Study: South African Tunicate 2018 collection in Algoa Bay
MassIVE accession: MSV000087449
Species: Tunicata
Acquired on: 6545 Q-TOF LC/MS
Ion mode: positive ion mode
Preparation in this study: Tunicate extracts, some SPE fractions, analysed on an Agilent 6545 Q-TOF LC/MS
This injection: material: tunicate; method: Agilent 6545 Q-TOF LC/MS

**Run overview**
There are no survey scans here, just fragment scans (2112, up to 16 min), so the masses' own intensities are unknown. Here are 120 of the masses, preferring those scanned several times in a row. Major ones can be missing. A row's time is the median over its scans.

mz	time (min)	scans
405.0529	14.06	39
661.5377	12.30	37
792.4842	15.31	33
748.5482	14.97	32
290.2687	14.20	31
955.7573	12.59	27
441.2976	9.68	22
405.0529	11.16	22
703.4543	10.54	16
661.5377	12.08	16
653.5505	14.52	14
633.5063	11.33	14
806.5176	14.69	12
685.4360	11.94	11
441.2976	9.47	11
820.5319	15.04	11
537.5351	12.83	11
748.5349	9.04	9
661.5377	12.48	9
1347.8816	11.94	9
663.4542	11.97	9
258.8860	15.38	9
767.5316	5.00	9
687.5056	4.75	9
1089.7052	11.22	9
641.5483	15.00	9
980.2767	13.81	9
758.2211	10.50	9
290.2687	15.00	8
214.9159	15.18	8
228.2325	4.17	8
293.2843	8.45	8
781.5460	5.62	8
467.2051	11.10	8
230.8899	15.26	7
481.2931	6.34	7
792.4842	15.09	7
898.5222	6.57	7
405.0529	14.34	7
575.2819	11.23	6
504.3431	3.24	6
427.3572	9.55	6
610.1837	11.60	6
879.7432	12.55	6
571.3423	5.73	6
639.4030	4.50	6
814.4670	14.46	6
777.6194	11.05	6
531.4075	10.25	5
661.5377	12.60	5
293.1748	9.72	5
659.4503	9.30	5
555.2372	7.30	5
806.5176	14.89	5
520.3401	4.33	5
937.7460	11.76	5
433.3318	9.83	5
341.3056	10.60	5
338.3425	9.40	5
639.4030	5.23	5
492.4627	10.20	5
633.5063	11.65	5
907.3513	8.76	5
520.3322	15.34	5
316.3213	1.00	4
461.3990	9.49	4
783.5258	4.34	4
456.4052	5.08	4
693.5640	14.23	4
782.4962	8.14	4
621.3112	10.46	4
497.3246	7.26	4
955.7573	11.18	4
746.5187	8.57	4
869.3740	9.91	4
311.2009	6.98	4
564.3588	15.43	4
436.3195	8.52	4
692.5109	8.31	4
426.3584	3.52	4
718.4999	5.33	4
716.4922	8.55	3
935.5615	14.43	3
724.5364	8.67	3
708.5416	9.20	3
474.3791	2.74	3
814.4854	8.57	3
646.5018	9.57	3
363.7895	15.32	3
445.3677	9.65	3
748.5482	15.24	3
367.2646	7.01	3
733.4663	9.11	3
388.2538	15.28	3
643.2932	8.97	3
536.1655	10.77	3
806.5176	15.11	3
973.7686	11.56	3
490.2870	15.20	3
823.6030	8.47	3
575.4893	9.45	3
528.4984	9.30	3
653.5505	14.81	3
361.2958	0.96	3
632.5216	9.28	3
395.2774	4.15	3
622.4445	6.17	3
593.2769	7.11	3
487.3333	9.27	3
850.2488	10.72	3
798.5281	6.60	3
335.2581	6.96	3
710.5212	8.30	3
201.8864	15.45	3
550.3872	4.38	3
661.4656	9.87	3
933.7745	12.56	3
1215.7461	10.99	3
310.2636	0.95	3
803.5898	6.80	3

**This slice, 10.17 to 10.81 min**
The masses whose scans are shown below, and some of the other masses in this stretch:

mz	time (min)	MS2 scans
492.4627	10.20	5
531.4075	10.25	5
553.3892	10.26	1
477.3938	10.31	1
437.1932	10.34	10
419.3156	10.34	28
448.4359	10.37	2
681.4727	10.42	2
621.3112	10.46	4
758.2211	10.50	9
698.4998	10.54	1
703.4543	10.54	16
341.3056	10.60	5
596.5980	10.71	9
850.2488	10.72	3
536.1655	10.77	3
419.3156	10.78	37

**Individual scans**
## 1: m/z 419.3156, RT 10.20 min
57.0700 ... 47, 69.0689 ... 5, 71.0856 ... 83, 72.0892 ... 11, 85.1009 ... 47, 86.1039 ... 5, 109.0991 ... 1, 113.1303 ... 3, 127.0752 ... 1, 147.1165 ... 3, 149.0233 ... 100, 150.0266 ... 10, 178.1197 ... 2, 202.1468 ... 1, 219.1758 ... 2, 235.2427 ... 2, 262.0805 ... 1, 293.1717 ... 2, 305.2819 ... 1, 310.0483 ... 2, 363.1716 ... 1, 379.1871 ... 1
Ranked ion formulas (unconfirmed): C26H43O4+, score 0.79. Assuming C26H43O4+: peaks explained: 149.0233 C8H5O3+, 85.1009 C6H13+, 71.0856 C5H11+, 69.0689 C5H9+, 57.0700 C4H9+. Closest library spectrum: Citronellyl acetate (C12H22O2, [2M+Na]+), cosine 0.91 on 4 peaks; too weak to name it.

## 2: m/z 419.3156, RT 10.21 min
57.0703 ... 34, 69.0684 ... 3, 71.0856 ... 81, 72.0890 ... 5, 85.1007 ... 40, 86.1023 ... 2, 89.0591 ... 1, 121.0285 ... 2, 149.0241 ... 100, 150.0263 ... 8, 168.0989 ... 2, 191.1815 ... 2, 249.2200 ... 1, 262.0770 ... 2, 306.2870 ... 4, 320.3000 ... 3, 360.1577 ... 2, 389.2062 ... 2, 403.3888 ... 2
Ranked ion formulas (unconfirmed): C26H43O4+, score 0.87. Top candidate: [M+H]+ of C26H42O4. Assuming C26H43O4+: assigned ions: 149.0241 C8H5O3+, 85.1007 C6H13+, 71.0856 C5H11+, 57.0703 C4H9+. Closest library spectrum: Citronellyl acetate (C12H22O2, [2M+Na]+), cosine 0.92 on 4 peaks; too weak to name it.

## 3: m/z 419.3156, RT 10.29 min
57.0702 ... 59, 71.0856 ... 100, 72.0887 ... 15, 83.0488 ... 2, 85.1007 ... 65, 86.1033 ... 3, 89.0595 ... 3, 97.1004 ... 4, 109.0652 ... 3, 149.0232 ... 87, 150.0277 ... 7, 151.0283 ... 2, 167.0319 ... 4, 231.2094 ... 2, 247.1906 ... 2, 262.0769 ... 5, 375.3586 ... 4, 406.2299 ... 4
Ranked ion formulas (unconfirmed): C26H43O4+, score 0.89. Assuming C26H43O4+: assigned product ions: 149.0232 C8H5O3+, 97.1004 C7H13+, 85.1007 C6H13+, 71.0856 C5H11+, 57.0702 C4H9+. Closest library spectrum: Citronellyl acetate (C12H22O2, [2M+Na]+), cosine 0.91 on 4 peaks; too weak to name it.

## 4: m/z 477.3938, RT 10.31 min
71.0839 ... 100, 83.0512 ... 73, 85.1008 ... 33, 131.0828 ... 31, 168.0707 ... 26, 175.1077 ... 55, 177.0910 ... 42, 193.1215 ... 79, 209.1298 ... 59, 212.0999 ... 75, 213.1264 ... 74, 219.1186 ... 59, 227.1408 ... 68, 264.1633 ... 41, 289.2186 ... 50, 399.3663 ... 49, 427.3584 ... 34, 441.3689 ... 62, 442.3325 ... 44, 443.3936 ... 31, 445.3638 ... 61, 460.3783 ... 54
Ion formula probably C30H53O4+. Some main peaks are unassigned, so the spectrum may be mixed.

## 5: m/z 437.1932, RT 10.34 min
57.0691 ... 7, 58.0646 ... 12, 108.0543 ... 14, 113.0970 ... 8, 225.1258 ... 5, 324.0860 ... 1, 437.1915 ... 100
Composition C24H30NaO6+; not identified further. This scan alone may not settle the call. (p = 0.90).
Assigned peaks:
  437.1915 C24H30NaO6+ (precursor)
  225.1258 C14H18NaO+
  113.0970 C7H13O+
  57.0691 C4H9+

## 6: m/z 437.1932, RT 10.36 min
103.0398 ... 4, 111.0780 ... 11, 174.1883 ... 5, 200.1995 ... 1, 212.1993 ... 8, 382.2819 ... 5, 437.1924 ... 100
Ion formula probably C24H30NaO6+. This scan alone may not settle the call.

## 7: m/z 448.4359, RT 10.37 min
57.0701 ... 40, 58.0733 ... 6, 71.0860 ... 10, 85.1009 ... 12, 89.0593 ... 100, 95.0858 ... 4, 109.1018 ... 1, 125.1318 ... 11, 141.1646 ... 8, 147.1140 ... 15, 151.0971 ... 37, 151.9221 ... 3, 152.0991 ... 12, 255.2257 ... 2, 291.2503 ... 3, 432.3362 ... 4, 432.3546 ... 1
Likely formula C26H54O4 ([M+NH4]+, ion C26H58NO4+). (p = 0.85).
Chance of each structure for C26H54O4 [M+NH4]+:
  2-[2-(2-icosoxyethoxy)ethoxy]ethanol, CCCCCCCCCCCCCCCCCCCCOCCOCCOCCO 0.49
  1-[2-[2-(2-decoxyethoxy)ethoxy]ethoxy]decane, CCCCCCCCCCOCCOCCOCCOCCCCCCCCCC 0.07
  CC(C)CCCC(C)CCOCCOCCOCCOCCC(C)CCCC(C)C 0.05
  CC(C)CCCC(C)CCCC(C)CCCC(C)CCOCCOCCOCCO 0.05
  not listed 0.34
Assigned peaks:
  151.0971 C6H15O4+
  141.1646 C10H21+
  125.1318 C9H17+
  85.1009 C6H13+
  71.0860 C5H11+
  57.0701 C4H9+

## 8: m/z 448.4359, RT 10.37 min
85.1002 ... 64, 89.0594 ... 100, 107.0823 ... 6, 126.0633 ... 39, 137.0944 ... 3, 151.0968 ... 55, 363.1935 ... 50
Likely formula C26H54O4 ([M+NH4]+, ion C26H58NO4+). (p = 0.83).
Assigned peaks:
  151.0968 C6H15O4+
  85.1002 C6H13+

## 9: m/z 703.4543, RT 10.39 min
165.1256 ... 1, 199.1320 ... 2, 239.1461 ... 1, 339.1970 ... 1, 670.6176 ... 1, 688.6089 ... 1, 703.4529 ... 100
Likely formula C42H64O7 ([M+Na]+, ion C42H64NaO7+). This scan alone may not settle the call. (p = 0.74).
Chance of each structure for C42H64O7 [M+Na]+:
  CCCCCCCCCCCCCCCCCC(=O)OCC(O)C1OC(c2ccc(C)c(C)c2)OC2COC(c3ccc(C)c(C)c3)OC21 0.35
  not listed 0.65
Assigned peaks:
  703.4529 C42H64NaO7+ (precursor)
  339.1970 C22H27O3+
  199.1320 C11H19O3+
  165.1256 C9H18NaO+

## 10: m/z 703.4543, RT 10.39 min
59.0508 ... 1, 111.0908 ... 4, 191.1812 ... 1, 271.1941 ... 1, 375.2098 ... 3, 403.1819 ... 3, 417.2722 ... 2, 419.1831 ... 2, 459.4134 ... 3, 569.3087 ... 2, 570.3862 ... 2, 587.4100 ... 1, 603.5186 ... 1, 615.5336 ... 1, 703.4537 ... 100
Ion formula probably C42H64NaO7+. This scan alone may not settle the call.

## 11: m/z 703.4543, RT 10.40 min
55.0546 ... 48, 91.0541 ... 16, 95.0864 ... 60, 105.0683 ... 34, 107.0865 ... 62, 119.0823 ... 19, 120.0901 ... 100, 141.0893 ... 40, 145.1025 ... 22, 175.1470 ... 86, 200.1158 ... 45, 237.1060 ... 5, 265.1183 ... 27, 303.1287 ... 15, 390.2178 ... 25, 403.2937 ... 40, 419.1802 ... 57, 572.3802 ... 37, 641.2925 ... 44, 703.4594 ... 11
Likely formula C42H64O7 ([M+Na]+, ion C42H64NaO7+). This scan alone may not settle the call. (p = 0.73).
Chance of each structure for C42H64O7 [M+Na]+:
  CCCCCCCCCCCCCCCCCC(=O)OCC(O)C1OC(c2ccc(C)c(C)c2)OC2COC(c3ccc(C)c(C)c3)OC21 0.35
  not listed 0.65
Assigned peaks:
  703.4594 C42H64NaO7+ (precursor)
  572.3802 C36H53NaO4+•
  265.1183 C16H18NaO2+
  175.1470 C13H19+
  141.0893 C6H14NaO2+
  95.0864 C7H11+
  91.0541 C7H7+
  55.0546 C4H7+

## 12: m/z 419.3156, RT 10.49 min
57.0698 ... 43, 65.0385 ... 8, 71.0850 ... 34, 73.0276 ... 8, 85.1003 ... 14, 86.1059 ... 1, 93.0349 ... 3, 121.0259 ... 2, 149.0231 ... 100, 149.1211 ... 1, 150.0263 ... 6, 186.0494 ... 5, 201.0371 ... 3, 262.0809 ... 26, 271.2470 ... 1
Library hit: Diisononyl phthalate; C26H42O4; [M+H]+; O(CCCCCCC(C)C)C(=O)c1ccccc1C(=O)OCCCCCCC(C)C. A positional isomer or stereoisomer could give the same spectrum.
Assigned peaks:
  149.0231 C8H5O3+
  85.1003 C6H13+
  71.0850 C5H11+
  65.0385 C5H5+
  57.0698 C4H9+

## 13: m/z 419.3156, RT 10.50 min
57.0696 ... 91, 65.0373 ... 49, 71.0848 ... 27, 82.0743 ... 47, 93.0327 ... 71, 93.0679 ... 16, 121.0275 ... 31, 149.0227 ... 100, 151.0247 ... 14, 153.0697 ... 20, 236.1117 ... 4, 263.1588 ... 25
Level 3: C26H42O4 | [M+H]+ | Diisononyl phthalate or isomer | CC(C)CCCCCCOC(=O)c1ccccc1C(=O)OCCCCCCC(C)C.
Assigned peaks:
  149.0227 C8H5O3+
  121.0275 C7H5O2+
  93.0327 C6H5O+
  71.0848 C5H11+
  57.0696 C4H9+

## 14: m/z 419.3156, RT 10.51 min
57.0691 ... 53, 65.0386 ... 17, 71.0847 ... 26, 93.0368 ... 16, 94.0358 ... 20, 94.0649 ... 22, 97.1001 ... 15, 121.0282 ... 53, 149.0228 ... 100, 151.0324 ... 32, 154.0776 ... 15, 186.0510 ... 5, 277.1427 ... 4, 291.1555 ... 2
Level 3: C26H42O4 | [M+H]+ | Diisononyl phthalate or isomer | CC(C)CCCCCCOC(=O)c1ccccc1C(=O)OCCCCCCC(C)C.
Assigned peaks:
  149.0228 C8H5O3+
  121.0282 C7H5O2+
  71.0847 C5H11+
  65.0386 C5H5+
  57.0691 C4H9+

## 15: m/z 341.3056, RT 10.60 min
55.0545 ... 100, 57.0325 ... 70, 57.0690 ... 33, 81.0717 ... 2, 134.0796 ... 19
Composition C21H41O3+; not identified further. (p = 0.99).
Chance of each structure for C21H40O3 [M+H]+:
  Glycidyl stearate, CCCCCCCCCCCCCCCCCC(=O)OCC1CO1 0.08
  not listed 0.92
Assigned peaks:
  57.0690 C4H9+
  57.0325 C3H5O+
  55.0545 C4H7+

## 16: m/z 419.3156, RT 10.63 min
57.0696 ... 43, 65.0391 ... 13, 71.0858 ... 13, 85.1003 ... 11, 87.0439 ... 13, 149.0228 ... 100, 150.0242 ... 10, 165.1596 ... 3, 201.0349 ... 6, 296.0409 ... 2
[M+H]+ of C26H42O4. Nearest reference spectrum Diisononyl phthalate, CC(C)CCCCCCOC(=O)c1ccccc1C(=O)OCCCCCCC(C)C; the fit is partial, so an isomer is as likely.
Assigned peaks:
  149.0228 C8H5O3+
  85.1003 C6H13+
  71.0858 C5H11+
  65.0391 C5H5+
  57.0696 C4H9+

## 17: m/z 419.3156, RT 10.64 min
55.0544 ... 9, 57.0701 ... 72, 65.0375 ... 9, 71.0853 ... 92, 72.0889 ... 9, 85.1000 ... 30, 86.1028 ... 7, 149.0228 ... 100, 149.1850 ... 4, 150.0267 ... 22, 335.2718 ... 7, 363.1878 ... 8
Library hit: Diisononyl phthalate; C26H42O4; [M+H]+; C(CCCCOC(=O)c1ccccc1C(=O)OCCCCCCC(C)C)CC(C)C. The isomer Maxacalcitol (C=C1C(=CC=C2CCCC3(C)C2CCC3C(C)OCCC(C)(C)O)CC(O)CC1O) fits about as well.
Assigned peaks:
  149.0228 C8H5O3+
  71.0853 C5H11+
  57.0701 C4H9+

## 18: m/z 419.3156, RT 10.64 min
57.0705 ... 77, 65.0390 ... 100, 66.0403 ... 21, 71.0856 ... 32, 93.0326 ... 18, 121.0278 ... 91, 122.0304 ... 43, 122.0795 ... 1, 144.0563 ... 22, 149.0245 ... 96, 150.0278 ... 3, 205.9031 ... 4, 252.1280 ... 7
Putatively Diisononyl phthalate (C26H42O4, [M+H]+): CC(C)CCCCCCOC(=O)c1ccccc1C(=O)OCCCCCCC(C)C A positional isomer or stereoisomer could give the same spectrum.
Assigned peaks:
  121.0278 C7H5O2+
  93.0326 C6H5O+
  71.0856 C5H11+
  65.0390 C5H5+
  57.0705 C4H9+

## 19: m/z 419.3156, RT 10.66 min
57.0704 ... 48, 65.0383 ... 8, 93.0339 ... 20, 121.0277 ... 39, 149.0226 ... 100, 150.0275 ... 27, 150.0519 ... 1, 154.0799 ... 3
C26H42O4, seen as [M+H]+. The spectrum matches Diisononyl phthalate, CC(C)CCCCCCOC(=O)c1ccccc1C(=O)OCCCCCCC(C)C (MSI level 2). A positional isomer or stereoisomer could give the same spectrum.
Assigned peaks:
  149.0226 C8H5O3+
  121.0277 C7H5O2+
  93.0339 C6H5O+
  65.0383 C5H5+
  57.0704 C4H9+

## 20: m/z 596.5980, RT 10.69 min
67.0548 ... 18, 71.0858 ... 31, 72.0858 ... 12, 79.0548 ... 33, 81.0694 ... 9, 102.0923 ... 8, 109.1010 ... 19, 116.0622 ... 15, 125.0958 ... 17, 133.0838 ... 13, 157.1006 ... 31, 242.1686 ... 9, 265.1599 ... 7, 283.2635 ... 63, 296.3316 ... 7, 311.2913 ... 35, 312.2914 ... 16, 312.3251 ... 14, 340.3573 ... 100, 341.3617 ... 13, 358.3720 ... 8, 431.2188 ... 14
Composition C38H78NO3+; not identified further. (p = 0.94).
Assigned peaks:
  340.3573 C22H46NO+
  312.3251 C20H42NO+
  296.3316 C20H42N+
  283.2635 C18H35O2+
  125.0958 C8H13O+
  109.1010 C8H13+
  102.0923 C5H12NO+
  81.0694 C6H9+
  79.0548 C6H7+
  71.0858 C5H11+
  67.0548 C5H7+

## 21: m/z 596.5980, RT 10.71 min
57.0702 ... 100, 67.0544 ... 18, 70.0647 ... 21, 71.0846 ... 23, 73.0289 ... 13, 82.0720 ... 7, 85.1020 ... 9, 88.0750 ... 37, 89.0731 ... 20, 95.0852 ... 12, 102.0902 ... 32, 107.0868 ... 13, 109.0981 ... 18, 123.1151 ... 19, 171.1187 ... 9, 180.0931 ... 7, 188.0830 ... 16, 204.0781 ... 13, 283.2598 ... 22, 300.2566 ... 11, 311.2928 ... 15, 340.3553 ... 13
Composition C38H78NO3+; not identified further. (p = 0.99).
Assigned peaks:
  340.3553 C22H46NO+
  311.2928 C20H39O2+
  95.0852 C7H11+
  85.1020 C6H13+
  73.0289 C3H5O2+
  71.0846 C5H11+
  67.0544 C5H7+
  57.0702 C4H9+

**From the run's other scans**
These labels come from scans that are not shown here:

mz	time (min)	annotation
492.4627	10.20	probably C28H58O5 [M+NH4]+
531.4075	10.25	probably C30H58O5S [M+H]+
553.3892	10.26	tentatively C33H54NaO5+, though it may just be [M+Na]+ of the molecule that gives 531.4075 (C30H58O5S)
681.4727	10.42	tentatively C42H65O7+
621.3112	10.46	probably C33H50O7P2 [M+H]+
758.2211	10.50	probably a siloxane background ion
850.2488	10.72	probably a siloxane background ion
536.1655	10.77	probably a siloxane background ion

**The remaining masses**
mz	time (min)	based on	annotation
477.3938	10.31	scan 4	tentatively C30H53O4+ (the spectrum may be mixed)
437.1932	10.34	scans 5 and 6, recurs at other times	probably C24H30NaO6+ (perhaps background, or a peak's tail)
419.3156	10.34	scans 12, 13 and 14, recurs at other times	putatively Diisononyl phthalate or an isomer, C26H42O4 [M+H]+, usually a lab contaminant (perhaps background, or a peak's tail)
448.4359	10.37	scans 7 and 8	probably C26H54O4 [M+NH4]+
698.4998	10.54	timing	probably [M+NH4]+ of the molecule that gives 703.4543 (C42H64O7)
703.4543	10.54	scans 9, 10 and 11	probably C42H64O7 [M+Na]+
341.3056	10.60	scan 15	C21H41O3+
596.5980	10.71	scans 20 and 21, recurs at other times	C38H78NO3+ (perhaps background, or a peak's tail)
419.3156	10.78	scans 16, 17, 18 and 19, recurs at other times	putatively Diisononyl phthalate or an isomer, C26H42O4 [M+H]+, usually a lab contaminant (perhaps background, or a peak's tail)

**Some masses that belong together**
- At 10.54 min, 2 masses probably come from one molecule, C42H64O7: 703.4543 [M+Na]+ and 698.4998 [M+NH4]+.